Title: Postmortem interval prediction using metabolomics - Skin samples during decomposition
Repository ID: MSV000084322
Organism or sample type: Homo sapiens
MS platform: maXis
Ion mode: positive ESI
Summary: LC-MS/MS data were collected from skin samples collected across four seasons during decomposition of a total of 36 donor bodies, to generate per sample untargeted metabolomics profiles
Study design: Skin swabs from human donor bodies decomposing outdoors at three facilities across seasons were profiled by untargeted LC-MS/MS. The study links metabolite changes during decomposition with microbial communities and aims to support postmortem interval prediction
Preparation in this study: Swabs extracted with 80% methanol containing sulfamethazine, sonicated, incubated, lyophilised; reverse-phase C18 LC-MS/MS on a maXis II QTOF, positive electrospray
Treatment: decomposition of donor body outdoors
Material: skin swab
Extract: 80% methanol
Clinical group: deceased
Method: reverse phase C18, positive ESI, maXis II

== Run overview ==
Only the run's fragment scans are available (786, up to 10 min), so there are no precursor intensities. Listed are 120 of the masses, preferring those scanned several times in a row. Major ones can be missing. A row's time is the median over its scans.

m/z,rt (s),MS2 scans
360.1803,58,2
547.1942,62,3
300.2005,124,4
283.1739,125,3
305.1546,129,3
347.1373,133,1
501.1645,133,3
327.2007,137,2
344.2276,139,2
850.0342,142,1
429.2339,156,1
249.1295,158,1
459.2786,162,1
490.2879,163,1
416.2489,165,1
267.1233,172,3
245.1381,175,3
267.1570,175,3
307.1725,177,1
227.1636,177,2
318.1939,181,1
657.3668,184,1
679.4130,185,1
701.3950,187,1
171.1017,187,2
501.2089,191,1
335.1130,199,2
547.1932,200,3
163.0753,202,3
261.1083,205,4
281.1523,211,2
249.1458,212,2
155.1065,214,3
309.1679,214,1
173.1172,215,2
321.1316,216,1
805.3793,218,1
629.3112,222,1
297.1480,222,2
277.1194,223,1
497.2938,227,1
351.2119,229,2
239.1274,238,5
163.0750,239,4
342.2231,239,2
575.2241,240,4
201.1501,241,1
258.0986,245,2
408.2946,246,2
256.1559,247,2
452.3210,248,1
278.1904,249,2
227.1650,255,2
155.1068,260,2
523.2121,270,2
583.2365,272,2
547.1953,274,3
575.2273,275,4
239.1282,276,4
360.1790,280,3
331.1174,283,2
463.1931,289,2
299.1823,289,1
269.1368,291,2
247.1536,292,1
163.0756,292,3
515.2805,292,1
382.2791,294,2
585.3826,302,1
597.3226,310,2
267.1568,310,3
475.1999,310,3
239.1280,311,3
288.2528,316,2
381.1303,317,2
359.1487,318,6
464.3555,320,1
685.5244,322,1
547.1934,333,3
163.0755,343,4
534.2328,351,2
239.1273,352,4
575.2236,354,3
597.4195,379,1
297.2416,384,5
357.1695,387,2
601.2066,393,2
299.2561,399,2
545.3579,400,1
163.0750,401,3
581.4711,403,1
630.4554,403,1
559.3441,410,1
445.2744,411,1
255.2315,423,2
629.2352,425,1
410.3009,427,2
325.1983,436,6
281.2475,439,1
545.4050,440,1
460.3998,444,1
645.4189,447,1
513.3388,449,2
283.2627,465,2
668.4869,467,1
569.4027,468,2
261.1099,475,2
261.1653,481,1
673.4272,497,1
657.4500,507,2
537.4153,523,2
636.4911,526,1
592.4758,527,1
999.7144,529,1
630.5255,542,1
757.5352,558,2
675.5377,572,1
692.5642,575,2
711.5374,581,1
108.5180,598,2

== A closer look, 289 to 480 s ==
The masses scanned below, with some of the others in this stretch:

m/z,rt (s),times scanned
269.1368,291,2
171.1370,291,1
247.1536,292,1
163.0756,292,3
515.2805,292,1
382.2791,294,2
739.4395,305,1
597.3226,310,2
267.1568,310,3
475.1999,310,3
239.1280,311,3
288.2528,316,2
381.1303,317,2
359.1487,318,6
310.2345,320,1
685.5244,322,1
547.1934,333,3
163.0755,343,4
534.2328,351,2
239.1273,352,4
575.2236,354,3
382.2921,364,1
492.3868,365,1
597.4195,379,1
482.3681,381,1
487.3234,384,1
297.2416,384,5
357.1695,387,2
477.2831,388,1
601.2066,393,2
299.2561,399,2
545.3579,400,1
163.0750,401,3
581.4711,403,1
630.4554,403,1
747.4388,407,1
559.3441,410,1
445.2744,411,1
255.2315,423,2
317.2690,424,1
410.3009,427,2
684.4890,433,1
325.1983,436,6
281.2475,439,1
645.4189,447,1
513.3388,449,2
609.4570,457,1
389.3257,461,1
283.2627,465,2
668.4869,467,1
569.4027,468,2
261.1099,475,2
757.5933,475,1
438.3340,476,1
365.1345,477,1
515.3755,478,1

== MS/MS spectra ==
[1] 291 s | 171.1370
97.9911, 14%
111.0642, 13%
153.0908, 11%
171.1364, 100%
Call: The ion is C10H19O2+. This scan alone may not settle the call.

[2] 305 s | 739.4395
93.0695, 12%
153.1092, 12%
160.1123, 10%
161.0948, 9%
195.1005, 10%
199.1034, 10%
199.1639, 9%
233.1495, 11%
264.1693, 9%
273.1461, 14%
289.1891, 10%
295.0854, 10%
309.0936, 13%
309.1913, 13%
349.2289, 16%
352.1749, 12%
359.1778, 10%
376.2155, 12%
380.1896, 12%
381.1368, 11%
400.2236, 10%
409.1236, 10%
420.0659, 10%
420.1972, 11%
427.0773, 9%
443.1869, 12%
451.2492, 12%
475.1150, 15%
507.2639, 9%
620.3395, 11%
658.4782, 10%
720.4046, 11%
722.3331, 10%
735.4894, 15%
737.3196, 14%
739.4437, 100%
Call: Tentative composition C34H68NaO15+. Another ion of the same compound would help confirm this.

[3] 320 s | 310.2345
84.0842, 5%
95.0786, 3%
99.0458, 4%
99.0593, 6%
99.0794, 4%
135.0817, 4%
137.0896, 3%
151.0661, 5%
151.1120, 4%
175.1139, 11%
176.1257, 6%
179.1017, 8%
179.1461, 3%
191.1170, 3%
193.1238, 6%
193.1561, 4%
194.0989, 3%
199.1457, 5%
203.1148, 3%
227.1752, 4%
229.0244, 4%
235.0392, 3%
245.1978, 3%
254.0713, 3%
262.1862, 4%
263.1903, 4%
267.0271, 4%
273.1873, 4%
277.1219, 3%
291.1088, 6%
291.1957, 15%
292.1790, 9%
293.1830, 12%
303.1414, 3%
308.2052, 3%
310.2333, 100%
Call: The ion is C16H33NNaO3+. Another ion of the same compound would help confirm this.

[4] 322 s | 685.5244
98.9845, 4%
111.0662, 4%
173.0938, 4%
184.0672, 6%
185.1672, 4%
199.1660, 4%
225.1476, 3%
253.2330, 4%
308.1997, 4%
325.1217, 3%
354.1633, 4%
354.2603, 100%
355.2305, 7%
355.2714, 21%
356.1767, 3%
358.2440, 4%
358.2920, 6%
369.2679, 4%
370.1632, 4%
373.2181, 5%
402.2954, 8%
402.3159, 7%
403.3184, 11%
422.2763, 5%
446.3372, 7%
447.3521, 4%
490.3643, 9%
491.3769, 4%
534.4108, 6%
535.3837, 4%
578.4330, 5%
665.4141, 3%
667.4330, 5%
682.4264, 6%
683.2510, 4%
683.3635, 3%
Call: Tentative composition C36H74N2NaO8+. Another ion of the same compound would help confirm this. (p = 0.52).
Peak formulas, by exact mass:
  m/z 422.2763 C20H40NO8+
  m/z 403.3184 C21H43N2O5+
  m/z 358.2920 C20H40NO4+

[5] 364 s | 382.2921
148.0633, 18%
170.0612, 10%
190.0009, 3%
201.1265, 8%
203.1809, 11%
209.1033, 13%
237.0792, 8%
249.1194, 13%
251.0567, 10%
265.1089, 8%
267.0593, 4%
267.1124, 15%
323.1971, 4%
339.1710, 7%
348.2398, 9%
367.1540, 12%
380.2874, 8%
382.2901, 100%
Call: The ion is C20H41NNaO4+. Another ion of the same compound would help confirm this.

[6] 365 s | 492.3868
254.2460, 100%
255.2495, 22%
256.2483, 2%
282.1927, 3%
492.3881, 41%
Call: Tentative composition C26H54NO7+. (p = 0.68).
Peak formulas, by exact mass:
  m/z 492.3881 C26H54NO7+ precursor
  m/z 254.2460 C16H32NO+

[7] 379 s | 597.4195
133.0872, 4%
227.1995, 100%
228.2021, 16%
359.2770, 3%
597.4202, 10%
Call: [M+H]+ of C30H60O11; probably CCCCCCCCCCCC(=O)OCCOCCOCCOCCOCCOCCOCCOCCOCCO or a near isomer. (p = 0.70).
Peak formulas, by exact mass:
  m/z 597.4202 C30H61O11+ precursor
  m/z 227.1995 C14H27O2+
  m/z 133.0872 C6H13O3+

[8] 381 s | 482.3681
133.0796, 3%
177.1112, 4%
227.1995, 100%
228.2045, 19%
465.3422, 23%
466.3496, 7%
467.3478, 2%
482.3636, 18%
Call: [M+NH4]+ of C24H48O8; probably CCCCCCCCCCCC(=O)OCCOCCOCCOCCOCCOCCO or a near isomer. (p = 0.77).
Peak formulas, by exact mass:
  m/z 482.3636 C24H52NO8+ precursor
  m/z 465.3422 C24H49O8+
  m/z 227.1995 C14H27O2+

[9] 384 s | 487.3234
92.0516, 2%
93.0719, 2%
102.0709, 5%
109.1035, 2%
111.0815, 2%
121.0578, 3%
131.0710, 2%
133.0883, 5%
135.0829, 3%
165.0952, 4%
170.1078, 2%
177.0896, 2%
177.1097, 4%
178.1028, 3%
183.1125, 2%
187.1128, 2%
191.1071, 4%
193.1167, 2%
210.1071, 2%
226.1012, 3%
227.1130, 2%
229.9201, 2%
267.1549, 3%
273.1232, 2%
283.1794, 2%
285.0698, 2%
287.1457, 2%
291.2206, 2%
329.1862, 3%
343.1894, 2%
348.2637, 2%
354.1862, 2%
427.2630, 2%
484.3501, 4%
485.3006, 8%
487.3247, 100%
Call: Comes out with scan 8, and together they fit one molecule, C24H48O8, as [M+NH4]+ there and [M+Na]+ here. That would make the ion C24H48NaO8+.

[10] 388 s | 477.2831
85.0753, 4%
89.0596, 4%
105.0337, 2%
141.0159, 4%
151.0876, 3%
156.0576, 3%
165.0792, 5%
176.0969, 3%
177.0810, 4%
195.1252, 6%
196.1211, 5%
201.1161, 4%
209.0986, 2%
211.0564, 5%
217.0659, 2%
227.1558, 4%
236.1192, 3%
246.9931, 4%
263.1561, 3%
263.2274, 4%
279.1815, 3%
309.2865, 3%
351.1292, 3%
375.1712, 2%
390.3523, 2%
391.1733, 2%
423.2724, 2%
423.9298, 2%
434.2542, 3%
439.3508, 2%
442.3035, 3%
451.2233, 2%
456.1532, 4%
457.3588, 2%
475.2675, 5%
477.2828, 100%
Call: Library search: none. No formula scored well. By mass alone: 89.0596 C4H9O2+, 85.0753 C4H9N2+. Often a marker: 89.0596 (polyethylene glycol unit); isomers are possible.

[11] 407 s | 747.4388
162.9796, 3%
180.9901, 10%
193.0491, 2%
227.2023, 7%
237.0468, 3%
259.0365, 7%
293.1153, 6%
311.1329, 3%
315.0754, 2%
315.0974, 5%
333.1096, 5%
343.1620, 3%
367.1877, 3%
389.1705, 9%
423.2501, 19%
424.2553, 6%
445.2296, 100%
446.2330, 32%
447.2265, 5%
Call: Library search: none. Formula candidates: C38H68O12P+, score 0.08.

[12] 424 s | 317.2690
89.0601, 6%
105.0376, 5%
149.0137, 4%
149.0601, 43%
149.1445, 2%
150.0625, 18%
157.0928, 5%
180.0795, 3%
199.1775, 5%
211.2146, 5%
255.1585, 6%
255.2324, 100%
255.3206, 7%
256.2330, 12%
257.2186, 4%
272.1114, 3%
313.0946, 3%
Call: Tentative composition C18H37O4+. This scan alone may not settle the call. (p = 0.79).
Peak formulas, by exact mass:
  m/z 255.2324 C16H31O2+
Ranked candidates for C18H36O4 [M+H]+:
  20% 2-(2-hydroxyethoxy)ethyl tetradecanoate, CCCCCCCCCCCCCC(=O)OCCOCCO
  80% other

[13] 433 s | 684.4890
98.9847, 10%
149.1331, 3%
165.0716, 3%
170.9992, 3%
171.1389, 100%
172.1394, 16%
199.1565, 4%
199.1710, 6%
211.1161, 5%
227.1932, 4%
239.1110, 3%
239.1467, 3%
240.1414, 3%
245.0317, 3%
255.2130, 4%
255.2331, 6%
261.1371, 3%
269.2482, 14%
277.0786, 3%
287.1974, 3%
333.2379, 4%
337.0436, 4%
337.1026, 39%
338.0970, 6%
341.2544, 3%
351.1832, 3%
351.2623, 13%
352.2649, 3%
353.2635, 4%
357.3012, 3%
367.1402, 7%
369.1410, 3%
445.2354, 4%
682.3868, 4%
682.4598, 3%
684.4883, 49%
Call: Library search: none. Formula candidates: C36H72NNaO7P+, score 0.13.

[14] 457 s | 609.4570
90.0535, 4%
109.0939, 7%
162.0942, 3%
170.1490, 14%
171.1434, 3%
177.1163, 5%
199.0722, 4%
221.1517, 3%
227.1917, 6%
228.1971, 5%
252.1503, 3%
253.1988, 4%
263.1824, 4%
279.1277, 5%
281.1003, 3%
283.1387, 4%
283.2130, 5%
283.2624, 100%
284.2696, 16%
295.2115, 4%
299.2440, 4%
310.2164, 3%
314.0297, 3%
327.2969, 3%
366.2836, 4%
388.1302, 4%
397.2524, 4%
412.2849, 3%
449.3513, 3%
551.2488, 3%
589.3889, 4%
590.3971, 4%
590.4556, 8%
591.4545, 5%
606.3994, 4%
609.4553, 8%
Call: Tentative composition C32H65O10+. Another ion of the same compound would help confirm this. (p = 0.55).
Peak formulas, by exact mass:
  m/z 609.4553 C32H65O10+ precursor
  m/z 295.2115 C14H31O6+
  m/z 283.2624 C18H35O2+
  m/z 283.1387 C11H23O8+

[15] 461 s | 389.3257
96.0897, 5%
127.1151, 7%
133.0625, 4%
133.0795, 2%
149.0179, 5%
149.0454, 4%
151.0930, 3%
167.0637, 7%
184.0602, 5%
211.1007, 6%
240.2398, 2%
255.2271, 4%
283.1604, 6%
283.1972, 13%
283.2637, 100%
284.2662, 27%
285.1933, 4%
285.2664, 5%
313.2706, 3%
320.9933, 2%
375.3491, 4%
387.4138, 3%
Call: [M+H]+ of C22H44O5; probably 2-[2-(2-hydroxyethoxy)ethoxy]ethyl hexadecanoate, CCCCCCCCCCCCCCCC(=O)OCCOCCOCCO or a near isomer. (p = 0.72).
Peak formulas, by exact mass:
  m/z 283.2637 C18H35O2+

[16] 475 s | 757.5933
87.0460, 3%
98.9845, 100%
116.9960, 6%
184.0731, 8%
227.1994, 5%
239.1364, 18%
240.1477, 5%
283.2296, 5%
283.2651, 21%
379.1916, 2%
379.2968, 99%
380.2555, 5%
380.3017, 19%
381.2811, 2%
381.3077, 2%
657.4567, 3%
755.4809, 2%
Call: Tentative composition C40H87O8P2+. This scan alone may not settle the call. (p = 0.79).
Peak formulas, by exact mass:
  m/z 283.2651 C18H35O2+
  m/z 227.1994 C14H27O2+
  m/z 98.9845 H4O4P+

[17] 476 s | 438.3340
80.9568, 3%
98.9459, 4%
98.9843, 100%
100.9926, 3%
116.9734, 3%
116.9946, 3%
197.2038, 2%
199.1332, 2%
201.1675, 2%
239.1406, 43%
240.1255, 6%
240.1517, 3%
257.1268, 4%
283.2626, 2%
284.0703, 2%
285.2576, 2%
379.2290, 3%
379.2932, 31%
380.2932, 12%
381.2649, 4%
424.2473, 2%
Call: Tentative composition C22H49NO5P+. (p = 0.57).
Peak formulas, by exact mass:
  m/z 380.2932 C19H43NO4P+
  m/z 379.2932 C20H44O4P+
  m/z 98.9843 H4O4P+
Ranked candidates for C22H45O5P [M+NH4]+:
  46% didecoxyphosphoryl acetate, CCCCCCCCCCOP(=O)(OCCCCCCCCCC)OC(C)=O
  54% other

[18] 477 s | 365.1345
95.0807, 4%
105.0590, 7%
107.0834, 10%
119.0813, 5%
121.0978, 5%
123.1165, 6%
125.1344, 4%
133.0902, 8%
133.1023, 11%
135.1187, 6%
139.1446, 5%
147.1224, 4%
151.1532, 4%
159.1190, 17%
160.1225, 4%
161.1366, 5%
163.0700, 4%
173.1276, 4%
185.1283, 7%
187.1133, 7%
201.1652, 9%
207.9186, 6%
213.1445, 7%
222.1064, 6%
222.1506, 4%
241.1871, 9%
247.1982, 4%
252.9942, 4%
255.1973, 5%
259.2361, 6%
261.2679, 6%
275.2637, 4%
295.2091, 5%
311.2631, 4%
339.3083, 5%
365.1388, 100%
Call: The ion is C20H22NaO5+. Another ion of the same compound would help confirm this.

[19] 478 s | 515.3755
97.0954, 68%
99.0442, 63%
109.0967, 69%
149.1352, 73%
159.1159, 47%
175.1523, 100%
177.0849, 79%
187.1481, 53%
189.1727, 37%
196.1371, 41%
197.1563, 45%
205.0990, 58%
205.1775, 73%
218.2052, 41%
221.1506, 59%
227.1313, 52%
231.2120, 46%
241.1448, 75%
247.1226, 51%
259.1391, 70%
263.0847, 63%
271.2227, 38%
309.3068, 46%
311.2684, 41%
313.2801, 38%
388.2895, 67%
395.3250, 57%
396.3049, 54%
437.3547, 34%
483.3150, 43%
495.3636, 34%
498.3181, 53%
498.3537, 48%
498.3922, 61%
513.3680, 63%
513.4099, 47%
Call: Tentative composition C32H51O5+. This scan alone may not settle the call. Some main peaks are unassigned, so the spectrum may be mixed.

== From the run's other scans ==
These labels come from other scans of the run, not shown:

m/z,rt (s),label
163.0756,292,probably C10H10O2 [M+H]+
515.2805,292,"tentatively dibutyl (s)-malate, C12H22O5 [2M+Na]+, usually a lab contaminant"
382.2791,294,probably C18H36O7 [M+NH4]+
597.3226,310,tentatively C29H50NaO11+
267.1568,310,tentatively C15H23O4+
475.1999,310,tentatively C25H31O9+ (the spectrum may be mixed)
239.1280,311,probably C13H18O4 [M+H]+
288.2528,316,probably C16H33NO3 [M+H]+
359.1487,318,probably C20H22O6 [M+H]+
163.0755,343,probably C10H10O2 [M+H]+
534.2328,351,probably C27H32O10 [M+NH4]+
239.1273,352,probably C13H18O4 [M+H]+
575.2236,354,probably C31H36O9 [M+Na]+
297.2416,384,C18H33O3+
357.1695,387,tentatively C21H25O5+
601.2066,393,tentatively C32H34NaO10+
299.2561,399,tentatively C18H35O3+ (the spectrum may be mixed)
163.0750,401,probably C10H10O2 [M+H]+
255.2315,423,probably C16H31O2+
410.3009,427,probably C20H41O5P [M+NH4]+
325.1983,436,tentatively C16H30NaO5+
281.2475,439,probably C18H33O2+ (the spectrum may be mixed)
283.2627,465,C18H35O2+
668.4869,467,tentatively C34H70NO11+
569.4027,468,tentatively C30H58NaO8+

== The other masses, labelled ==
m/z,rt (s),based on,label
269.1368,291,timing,"probably [M+Na]+ of the molecule that gives 515.2805 (tentatively dibutyl (s)-malate), usually a lab contaminant"
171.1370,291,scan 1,probably C10H19O2+
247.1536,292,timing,"probably [M+H]+ of the molecule that gives 515.2805 (tentatively dibutyl (s)-malate), usually a lab contaminant"
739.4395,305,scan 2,tentatively C34H68NaO15+
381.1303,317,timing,probably [M+Na]+ of the molecule that gives 359.1487 (C20H22O6)
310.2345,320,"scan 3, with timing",probably [M+Na]+ of the molecule that gives 288.2528 (C16H33NO3)
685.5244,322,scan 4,tentatively C36H74N2NaO8+
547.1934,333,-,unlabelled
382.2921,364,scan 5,probably C20H41NNaO4+
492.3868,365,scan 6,tentatively C26H54NO7+
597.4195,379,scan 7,"likely CCCCCCCCCCCC(=O)OCCOCCOCCOCCOCCOCCOCCOCCOCCO or an isomer, C30H60O11 [M+H]+, usually a lab contaminant"
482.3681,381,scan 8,"likely CCCCCCCCCCCC(=O)OCCOCCOCCOCCOCCOCCO or an isomer, C24H48O8 [M+NH4]+, usually a lab contaminant"
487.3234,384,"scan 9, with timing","probably [M+Na]+ of the molecule that gives 482.3681 (likely CCCCCCCCCCCC(=O)OCCOCCOCCOCCOCCOCCO or an isomer), usually a lab contaminant"
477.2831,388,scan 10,unlabelled
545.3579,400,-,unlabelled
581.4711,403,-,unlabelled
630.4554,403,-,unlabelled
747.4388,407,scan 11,unlabelled
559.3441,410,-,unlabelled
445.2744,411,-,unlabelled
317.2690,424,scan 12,tentatively C18H37O4+
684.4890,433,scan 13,unlabelled
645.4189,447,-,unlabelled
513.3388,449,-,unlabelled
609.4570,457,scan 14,tentatively C32H65O10+
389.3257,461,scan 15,"likely 2-[2-(2-hydroxyethoxy)ethoxy]ethyl hexadecanoate or an isomer, C22H44O5 [M+H]+, usually a lab contaminant"
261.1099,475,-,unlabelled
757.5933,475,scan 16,tentatively C40H87O8P2+
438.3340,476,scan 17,tentatively C22H49NO5P+
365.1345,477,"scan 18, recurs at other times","probably C20H22NaO5+ (perhaps background, or a peak's tail)"
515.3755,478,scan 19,tentatively C32H51O5+ (the spectrum may be mixed)

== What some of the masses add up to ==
- At 292 s, 3 masses probably come from one molecule, tentatively dibutyl (s)-malate (C12H22O5), usually a lab contaminant: 515.2805 [2M+Na]+, 247.1536 [M+H]+ and 269.1368 [M+Na]+.
- At 316 s, 2 masses probably come from one molecule, C16H33NO3: 288.2528 [M+H]+ and 310.2345 [M+Na]+.
- At 318 s, 2 masses probably come from one molecule, C20H22O6: 359.1487 [M+H]+ and 381.1303 [M+Na]+.
- At 381 s, 2 masses probably come from one molecule, likely CCCCCCCCCCCC(=O)OCCOCCOCCOCCOCCOCCO or an isomer (C24H48O8), usually a lab contaminant: 482.3681 [M+NH4]+ and 487.3234 [M+Na]+.